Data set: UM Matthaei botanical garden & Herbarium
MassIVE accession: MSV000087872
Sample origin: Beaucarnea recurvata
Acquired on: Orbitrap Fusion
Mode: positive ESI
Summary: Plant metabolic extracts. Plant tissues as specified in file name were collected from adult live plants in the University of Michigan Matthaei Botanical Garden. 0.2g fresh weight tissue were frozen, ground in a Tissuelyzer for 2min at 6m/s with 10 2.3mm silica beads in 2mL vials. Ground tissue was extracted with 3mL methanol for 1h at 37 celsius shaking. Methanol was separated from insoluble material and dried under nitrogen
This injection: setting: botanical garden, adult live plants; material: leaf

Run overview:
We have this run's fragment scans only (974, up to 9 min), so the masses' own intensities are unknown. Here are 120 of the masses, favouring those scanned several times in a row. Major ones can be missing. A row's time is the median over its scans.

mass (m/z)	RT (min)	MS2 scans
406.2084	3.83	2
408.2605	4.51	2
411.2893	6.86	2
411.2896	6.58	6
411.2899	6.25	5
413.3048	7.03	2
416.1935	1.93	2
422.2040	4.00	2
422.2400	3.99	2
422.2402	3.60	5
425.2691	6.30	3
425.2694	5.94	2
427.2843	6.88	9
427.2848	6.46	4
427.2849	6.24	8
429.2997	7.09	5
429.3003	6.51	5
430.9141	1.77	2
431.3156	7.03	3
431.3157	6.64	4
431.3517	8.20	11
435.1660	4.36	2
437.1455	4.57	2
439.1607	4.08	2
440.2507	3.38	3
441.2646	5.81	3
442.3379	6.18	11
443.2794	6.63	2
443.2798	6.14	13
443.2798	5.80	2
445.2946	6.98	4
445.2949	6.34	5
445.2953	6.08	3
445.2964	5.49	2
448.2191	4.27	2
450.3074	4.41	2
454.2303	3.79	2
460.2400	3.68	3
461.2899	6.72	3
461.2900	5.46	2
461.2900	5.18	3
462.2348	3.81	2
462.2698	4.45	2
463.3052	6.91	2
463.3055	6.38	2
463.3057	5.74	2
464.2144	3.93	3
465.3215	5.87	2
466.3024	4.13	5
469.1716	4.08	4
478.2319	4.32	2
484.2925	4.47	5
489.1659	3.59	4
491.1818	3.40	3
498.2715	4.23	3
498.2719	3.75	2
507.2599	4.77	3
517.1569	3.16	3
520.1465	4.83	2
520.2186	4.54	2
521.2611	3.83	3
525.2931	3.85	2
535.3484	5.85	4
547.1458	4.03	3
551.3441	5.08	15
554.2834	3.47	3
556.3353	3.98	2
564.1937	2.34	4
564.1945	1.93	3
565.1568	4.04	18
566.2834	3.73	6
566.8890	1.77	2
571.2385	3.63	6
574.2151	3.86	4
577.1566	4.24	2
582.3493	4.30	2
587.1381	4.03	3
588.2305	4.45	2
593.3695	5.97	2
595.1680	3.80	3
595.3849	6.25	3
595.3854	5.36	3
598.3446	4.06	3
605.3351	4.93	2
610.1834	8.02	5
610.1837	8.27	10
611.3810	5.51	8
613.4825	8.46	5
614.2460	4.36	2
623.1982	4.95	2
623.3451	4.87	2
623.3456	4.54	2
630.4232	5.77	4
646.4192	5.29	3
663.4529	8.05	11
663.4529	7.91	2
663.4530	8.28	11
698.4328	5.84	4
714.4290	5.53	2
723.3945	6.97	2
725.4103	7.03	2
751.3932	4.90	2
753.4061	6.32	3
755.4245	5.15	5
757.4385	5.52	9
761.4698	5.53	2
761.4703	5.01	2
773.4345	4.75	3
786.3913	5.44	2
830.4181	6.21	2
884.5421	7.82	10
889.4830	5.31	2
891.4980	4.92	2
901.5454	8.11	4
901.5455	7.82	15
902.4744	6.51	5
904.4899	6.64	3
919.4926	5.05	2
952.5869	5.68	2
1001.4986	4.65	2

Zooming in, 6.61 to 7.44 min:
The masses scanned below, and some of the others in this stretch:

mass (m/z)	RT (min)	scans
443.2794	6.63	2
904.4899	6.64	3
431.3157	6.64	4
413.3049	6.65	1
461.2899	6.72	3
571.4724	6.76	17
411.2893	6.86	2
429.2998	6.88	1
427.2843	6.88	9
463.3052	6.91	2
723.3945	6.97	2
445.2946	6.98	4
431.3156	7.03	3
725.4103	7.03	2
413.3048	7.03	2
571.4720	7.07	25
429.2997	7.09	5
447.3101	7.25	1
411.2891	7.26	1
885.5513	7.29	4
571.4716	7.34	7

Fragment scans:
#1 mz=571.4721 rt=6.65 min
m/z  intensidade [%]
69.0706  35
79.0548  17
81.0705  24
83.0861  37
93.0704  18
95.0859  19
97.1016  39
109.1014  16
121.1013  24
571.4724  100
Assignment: Assigned ions: 121.1013 C9H13+, 97.1016 C7H13+, 95.0859 C7H11+, 83.0861 C6H11+, 81.0705 C6H9+, 69.0706 C5H9+. Composition C37H63O4+; not identified further. Confidence 0.99.

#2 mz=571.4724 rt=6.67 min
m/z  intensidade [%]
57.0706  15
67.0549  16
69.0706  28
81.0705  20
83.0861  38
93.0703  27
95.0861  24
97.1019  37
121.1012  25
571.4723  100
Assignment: Assigned ions: 97.1019 C7H13+, 93.0703 C7H9+, 83.0861 C6H11+, 69.0706 C5H9+. Tentative composition C37H63O4+.

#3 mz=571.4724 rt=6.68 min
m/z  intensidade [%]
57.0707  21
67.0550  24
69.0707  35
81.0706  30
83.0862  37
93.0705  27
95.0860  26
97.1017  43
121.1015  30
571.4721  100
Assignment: Fragments: 121.1015 C9H13+, 97.1017 C7H13+, 93.0705 C7H9+, 83.0862 C6H11+, 81.0706 C6H9+, 69.0707 C5H9+. Composition C37H63O4+; not identified further. Confidence 0.99. Likely class: Glycerolipids.

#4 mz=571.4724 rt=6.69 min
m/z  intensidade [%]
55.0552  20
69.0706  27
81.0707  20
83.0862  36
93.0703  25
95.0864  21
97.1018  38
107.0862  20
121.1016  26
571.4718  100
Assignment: Fragments: 97.1018 C7H13+, 83.0862 C6H11+, 69.0706 C5H9+. Tentative composition C37H63O4+.

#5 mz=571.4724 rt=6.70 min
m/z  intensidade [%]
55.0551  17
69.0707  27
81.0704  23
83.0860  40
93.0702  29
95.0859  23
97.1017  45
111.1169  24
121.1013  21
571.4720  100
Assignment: Peaks explained: 111.1169 C8H15+, 97.1017 C7H13+, 95.0859 C7H11+, 93.0702 C7H9+, 83.0860 C6H11+, 69.0707 C5H9+. Tentative composition C37H63O4+.

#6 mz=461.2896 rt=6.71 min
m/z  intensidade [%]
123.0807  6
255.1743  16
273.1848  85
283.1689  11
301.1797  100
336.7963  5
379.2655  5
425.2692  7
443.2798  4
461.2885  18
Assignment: Assigned ions: 301.1797 C19H25O3+, 273.1848 C18H25O2+. Composition C27H41O6+; not identified further. Confidence 1.00.

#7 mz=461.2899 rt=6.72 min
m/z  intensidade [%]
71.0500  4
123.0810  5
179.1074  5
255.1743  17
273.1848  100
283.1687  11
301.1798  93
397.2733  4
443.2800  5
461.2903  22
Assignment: Fragments: 301.1798 C19H25O3+, 283.1687 C19H23O2+, 273.1848 C18H25O2+, 255.1743 C18H23O+. Composition C27H41O6+; not identified further. Confidence 1.00.

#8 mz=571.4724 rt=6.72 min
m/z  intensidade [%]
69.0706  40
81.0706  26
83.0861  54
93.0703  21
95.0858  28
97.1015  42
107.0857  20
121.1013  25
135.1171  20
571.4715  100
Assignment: Peaks explained: 97.1015 C7H13+, 83.0861 C6H11+. Composition C37H63O4+; not identified further. Confidence 0.99.

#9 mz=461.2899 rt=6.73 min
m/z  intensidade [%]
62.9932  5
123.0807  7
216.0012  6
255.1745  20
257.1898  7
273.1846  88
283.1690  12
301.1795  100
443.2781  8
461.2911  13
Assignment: Composition C27H41O6+; not identified further. Confidence 1.00.

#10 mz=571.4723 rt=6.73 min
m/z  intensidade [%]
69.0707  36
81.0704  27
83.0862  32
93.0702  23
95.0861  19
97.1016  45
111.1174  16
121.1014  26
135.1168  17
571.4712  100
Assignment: Fragments: 97.1016 C7H13+, 83.0862 C6H11+, 81.0704 C6H9+, 69.0707 C5H9+. Tentative composition C37H63O4+.

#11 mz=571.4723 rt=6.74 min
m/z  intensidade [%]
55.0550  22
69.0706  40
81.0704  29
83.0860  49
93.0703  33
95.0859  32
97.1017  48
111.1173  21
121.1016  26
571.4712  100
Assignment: Peaks explained: 97.1017 C7H13+, 83.0860 C6H11+. Tentative composition C37H63O4+.

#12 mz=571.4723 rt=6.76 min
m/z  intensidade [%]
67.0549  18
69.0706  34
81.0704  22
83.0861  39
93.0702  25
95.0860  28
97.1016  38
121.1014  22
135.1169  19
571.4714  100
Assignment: Assigned product ions: 97.1016 C7H13+, 83.0861 C6H11+, 69.0706 C5H9+. Tentative composition C37H63O4+.

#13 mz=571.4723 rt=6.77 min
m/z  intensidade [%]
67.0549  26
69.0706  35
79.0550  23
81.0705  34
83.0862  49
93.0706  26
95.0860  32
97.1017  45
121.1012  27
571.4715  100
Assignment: Fragments: 97.1017 C7H13+, 83.0862 C6H11+, 69.0706 C5H9+. Composition C37H63O4+; not identified further. Confidence 0.99. Likely class: Glycerolipids.

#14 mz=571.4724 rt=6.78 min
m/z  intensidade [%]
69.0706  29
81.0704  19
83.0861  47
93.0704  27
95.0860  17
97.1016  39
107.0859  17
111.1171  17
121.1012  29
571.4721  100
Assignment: Composition C37H63O4+; not identified further. Confidence 0.99. Likely class: Glycerolipids.

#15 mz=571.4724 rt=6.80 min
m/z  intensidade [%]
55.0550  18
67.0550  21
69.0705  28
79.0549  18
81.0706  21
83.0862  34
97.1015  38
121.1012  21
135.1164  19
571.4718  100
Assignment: Composition C37H63O4+; not identified further. Confidence 0.99.

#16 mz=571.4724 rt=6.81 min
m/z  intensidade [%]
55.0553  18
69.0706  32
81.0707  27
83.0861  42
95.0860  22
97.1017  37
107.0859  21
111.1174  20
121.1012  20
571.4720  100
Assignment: Assigned product ions: 107.0859 C8H11+, 97.1017 C7H13+, 95.0860 C7H11+, 83.0861 C6H11+, 81.0707 C6H9+, 69.0706 C5H9+. Tentative composition C37H63O4+.

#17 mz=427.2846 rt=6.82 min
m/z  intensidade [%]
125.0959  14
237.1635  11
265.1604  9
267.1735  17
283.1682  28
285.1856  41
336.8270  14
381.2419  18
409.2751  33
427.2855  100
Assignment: Fragment formulas: 409.2751 C27H37O3+, 381.2419 C25H33O3+, 285.1856 C19H25O2+, 283.1682 C19H23O2+, 267.1735 C19H23O+, 125.0959 C8H13O+. Composition C27H39O4+; not identified further. Confidence 0.93.

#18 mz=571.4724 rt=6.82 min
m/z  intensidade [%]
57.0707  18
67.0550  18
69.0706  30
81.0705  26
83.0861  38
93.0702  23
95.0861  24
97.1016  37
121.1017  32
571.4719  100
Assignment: Fragment formulas: 97.1016 C7H13+, 83.0861 C6H11+. Composition C37H63O4+; not identified further. Confidence 0.99. Likely class: Glycerolipids.

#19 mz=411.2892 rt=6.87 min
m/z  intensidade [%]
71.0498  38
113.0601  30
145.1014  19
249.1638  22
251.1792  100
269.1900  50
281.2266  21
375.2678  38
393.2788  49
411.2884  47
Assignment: Assigned ions: 393.2788 C27H37O2+, 269.1900 C19H25O+, 251.1792 C19H23+. Composition C27H39O3+; not identified further. Confidence 1.00.

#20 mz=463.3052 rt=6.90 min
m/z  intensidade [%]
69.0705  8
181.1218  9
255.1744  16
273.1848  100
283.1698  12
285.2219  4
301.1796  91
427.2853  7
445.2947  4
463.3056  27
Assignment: Fragments: 301.1796 C19H25O3+, 273.1848 C18H25O2+, 255.1744 C18H23O+, 181.1218 C11H17O2+. Composition C27H43O6+; not identified further. Confidence 1.00.

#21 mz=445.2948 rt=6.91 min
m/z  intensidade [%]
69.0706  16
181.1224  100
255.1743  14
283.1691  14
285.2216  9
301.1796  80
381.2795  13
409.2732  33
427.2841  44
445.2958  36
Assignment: Peaks explained: 427.2841 C27H39O4+, 409.2732 C27H37O3+, 301.1796 C19H25O3+, 255.1743 C18H23O+, 181.1224 C11H17O2+, 69.0706 C5H9+. Composition C27H41O5+; not identified further. Confidence 1.00.

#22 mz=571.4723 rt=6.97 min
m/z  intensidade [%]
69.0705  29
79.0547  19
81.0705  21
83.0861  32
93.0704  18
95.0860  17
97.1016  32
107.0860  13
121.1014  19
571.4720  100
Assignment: Assigned ions: 97.1016 C7H13+, 83.0861 C6H11+, 81.0705 C6H9+, 69.0705 C5H9+. Tentative composition C37H63O4+.

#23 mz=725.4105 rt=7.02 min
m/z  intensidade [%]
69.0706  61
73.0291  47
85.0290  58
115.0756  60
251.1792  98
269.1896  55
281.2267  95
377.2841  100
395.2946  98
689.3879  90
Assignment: Mass differences fit 2 H2O to 689.3879. Peaks explained: 395.2946 C27H39O2+, 377.2841 C27H37O+, 251.1792 C19H23+. Ion C38H61O13+, likely [M+H]+ of C38H60O13; structure open. Confidence 0.80. Likely class: Steroids and steroid derivatives.

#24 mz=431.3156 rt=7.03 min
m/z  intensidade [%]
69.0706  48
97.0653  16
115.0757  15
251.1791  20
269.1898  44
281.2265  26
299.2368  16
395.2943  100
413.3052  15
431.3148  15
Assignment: Assigned product ions: 395.2943 C27H39O2+, 281.2265 C21H29+, 269.1898 C19H25O+, 69.0706 C5H9+. Composition C27H43O4+; not identified further. Confidence 1.00.

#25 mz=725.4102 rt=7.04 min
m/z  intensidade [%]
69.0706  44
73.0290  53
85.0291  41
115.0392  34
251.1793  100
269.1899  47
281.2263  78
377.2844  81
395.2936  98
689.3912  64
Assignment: Mass differences fit 2 H2O to 689.3912. Peaks explained: 689.3912 C38H57O11+, 395.2936 C27H39O2+, 377.2844 C27H37O+, 281.2263 C21H29+, 251.1793 C19H23+, 73.0290 C3H5O2+. Ion C38H61O13+, likely [M+H]+ of C38H60O13; structure open. Confidence 0.80.

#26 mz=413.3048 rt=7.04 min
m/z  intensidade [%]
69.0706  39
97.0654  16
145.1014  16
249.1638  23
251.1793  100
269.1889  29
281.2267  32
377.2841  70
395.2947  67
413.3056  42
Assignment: Assigned product ions: 395.2947 C27H39O2+, 377.2841 C27H37O+, 251.1793 C19H23+, 69.0706 C5H9+. Composition C27H41O3+; not identified further. Confidence 1.00.

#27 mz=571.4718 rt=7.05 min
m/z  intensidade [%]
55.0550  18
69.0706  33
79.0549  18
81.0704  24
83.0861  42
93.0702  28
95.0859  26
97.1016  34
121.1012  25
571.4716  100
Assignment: Fragments: 97.1016 C7H13+, 93.0702 C7H9+, 83.0861 C6H11+, 69.0706 C5H9+. Tentative composition C37H63O4+.

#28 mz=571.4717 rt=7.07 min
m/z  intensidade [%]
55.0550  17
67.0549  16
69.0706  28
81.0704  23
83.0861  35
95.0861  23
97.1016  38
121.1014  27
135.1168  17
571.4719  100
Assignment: Peaks explained: 97.1016 C7H13+, 83.0861 C6H11+. Tentative composition C37H63O4+.

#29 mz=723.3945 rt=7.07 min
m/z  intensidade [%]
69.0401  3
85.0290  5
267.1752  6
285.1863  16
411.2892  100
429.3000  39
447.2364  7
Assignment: Assigned product ions: 447.2364 C25H35O7+, 429.3000 C27H41O4+, 411.2892 C27H39O3+, 285.1863 C19H25O2+. Tentative composition C38H59O13+. Confidence 0.83. Likely class: Steroids and steroid derivatives.
Possible structures for C38H60O14 [M+H-H2O]+ (probability): CC1CCC2(OC1)OC1CC3C4C(O)C=C5CC(OC6OC(CO)C(OC7OC(CO)C(O)C7O)C(O)C6O)CCC5(C)C4CCC3(C)C1(O)C2C 0.13; something else 0.87

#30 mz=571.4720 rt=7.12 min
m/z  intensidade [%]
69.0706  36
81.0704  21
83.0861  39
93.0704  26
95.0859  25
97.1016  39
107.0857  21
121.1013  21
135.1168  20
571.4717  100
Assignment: Fragment formulas: 97.1016 C7H13+, 83.0861 C6H11+, 69.0706 C5H9+. Tentative composition C37H63O4+.

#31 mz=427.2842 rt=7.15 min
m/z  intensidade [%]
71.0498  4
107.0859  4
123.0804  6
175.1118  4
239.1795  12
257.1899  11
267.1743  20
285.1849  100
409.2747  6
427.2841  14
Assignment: Assigned ions: 285.1849 C19H25O2+, 267.1743 C19H23O+, 257.1899 C18H25O+, 239.1795 C18H23+. Composition C27H39O4+; not identified further. Confidence 1.00.

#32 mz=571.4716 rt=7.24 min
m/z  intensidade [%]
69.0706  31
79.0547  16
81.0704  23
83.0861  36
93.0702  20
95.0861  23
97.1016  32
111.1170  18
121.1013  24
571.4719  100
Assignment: Fragment formulas: 121.1013 C9H13+, 97.1016 C7H13+, 83.0861 C6H11+, 69.0706 C5H9+. Tentative composition C37H63O4+.

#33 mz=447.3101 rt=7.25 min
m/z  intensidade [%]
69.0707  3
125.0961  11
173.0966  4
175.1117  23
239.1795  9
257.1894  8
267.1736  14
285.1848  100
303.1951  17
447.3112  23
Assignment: Assigned product ions: 303.1951 C19H27O3+, 285.1848 C19H25O2+, 257.1894 C18H25O+, 239.1795 C18H23+, 175.1117 C12H15O+, 125.0961 C8H13O+. Composition C27H43O5+; not identified further. Confidence 1.00.

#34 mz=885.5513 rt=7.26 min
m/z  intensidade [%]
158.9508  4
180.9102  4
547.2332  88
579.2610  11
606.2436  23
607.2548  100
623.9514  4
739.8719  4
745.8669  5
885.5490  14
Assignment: Assigned product ions: 607.2548 C35H35N4O6+, 579.2610 C34H35N4O5+, 547.2332 C33H31N4O4+. Tentatively Pheophytin-b, C=Cc1c(C)c2cc3nc(c4c5[nH]c(cc6nc(cc1[nH]2)C(C=O)=C6CC)c(C)c5C(=O)C4C(=O)OC)C(CCC(=O)OCC=C(C)CCCC(C)CCCC(C)CCCC(C)C)C3C or a related isomer (C55H72N4O6, [M+H]+). Confidence 0.65.

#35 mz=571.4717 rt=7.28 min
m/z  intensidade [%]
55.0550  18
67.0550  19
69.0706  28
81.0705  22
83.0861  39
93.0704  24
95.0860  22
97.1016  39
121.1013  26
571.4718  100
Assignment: Assigned product ions: 97.1016 C7H13+, 83.0861 C6H11+, 69.0706 C5H9+. Tentative composition C37H63O4+.

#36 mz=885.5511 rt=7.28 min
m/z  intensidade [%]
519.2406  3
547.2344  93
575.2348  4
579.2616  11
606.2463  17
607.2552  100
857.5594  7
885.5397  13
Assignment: Assigned product ions: 607.2552 C35H35N4O6+, 547.2344 C33H31N4O4+. Tentatively Pheophytin-b, C=Cc1c(C)c2cc3nc(c4c5[nH]c(cc6nc(cc1[nH]2)C(C=O)=C6CC)c(C)c5C(=O)C4C(=O)OC)C(CCC(=O)OCC=C(C)CCCC(C)CCCC(C)CCCC(C)C)C3C or a related isomer (C55H72N4O6, [M+H]+). Confidence 0.67.

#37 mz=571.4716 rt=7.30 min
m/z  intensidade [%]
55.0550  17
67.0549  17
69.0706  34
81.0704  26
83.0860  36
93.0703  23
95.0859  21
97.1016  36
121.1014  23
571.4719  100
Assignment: Fragments: 121.1014 C9H13+, 97.1016 C7H13+, 93.0703 C7H9+, 83.0860 C6H11+, 81.0704 C6H9+, 69.0706 C5H9+. Tentative composition C37H63O4+.

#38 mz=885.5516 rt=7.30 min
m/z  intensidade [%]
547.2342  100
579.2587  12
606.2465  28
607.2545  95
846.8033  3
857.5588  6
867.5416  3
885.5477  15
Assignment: Tentatively Pheophytin-b, C=Cc1c(C)c2cc3nc(c4c5[nH]c(cc6nc(cc1[nH]2)C(C=O)=C6CC)c(C)c5C(=O)C4C(=O)OC)C(CCC(=O)OCC=C(C)CCCC(C)CCCC(C)CCCC(C)C)C3C or a related isomer (C55H72N4O6, [M+H]+). Confidence 0.66.

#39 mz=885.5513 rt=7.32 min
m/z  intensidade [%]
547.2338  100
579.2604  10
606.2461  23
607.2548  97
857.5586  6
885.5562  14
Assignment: Fragment formulas: 607.2548 C35H35N4O6+, 547.2338 C33H31N4O4+. Tentatively Pheophytin-b, C=Cc1c(C)c2cc3nc(c4c5[nH]c(cc6nc(cc1[nH]2)C(C=O)=C6CC)c(C)c5C(=O)C4C(=O)OC)C(CCC(=O)OCC=C(C)CCCC(C)CCCC(C)CCCC(C)C)C3C or a related isomer (C55H72N4O6, [M+H]+). Confidence 0.66.

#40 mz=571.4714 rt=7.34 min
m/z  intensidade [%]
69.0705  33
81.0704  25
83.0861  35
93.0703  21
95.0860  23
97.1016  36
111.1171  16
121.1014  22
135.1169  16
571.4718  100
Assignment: Fragments: 121.1014 C9H13+, 97.1016 C7H13+, 95.0860 C7H11+, 83.0861 C6H11+, 81.0704 C6H9+, 69.0705 C5H9+. Tentative composition C37H63O4+.

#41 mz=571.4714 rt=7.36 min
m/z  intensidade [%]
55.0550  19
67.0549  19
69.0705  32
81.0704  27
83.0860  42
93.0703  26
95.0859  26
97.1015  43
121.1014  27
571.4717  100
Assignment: Assigned product ions: 121.1014 C9H13+, 97.1015 C7H13+, 95.0859 C7H11+, 83.0860 C6H11+, 81.0704 C6H9+, 69.0705 C5H9+. Tentative composition C37H63O4+.

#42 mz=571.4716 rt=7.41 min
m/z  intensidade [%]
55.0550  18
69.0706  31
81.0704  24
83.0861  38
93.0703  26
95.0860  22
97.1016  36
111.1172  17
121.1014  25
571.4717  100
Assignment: Fragment formulas: 97.1016 C7H13+, 83.0861 C6H11+, 69.0706 C5H9+. Tentative composition C37H63O4+.

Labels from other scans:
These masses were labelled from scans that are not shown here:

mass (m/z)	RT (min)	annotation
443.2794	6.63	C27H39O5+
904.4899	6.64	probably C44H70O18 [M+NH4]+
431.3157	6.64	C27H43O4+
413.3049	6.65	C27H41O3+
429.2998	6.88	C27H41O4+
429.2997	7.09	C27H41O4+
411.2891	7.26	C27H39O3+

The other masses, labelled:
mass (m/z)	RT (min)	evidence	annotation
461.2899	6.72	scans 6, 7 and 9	C27H41O6+
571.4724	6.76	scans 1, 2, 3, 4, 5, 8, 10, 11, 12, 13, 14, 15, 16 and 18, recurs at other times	C37H63O4+ (perhaps background, or a peak's tail)
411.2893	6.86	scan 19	C27H39O3+
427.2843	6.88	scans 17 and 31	C27H39O4+
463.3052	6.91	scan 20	C27H43O6+
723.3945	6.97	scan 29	tentatively C38H59O13+
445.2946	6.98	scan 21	C27H41O5+
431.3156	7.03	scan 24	C27H43O4+
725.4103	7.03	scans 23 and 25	probably C38H60O13 [M+H]+
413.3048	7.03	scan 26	C27H41O3+
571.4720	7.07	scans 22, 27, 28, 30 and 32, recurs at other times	tentatively C37H63O4+ (perhaps background, or a peak's tail)
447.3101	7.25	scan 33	C27H43O5+
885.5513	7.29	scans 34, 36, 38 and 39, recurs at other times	tentatively Pheophytin-b or an isomer, C55H72N4O6 [M+H]+ (perhaps background, or a peak's tail)
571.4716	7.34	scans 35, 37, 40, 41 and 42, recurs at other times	tentatively C37H63O4+ (perhaps background, or a peak's tail)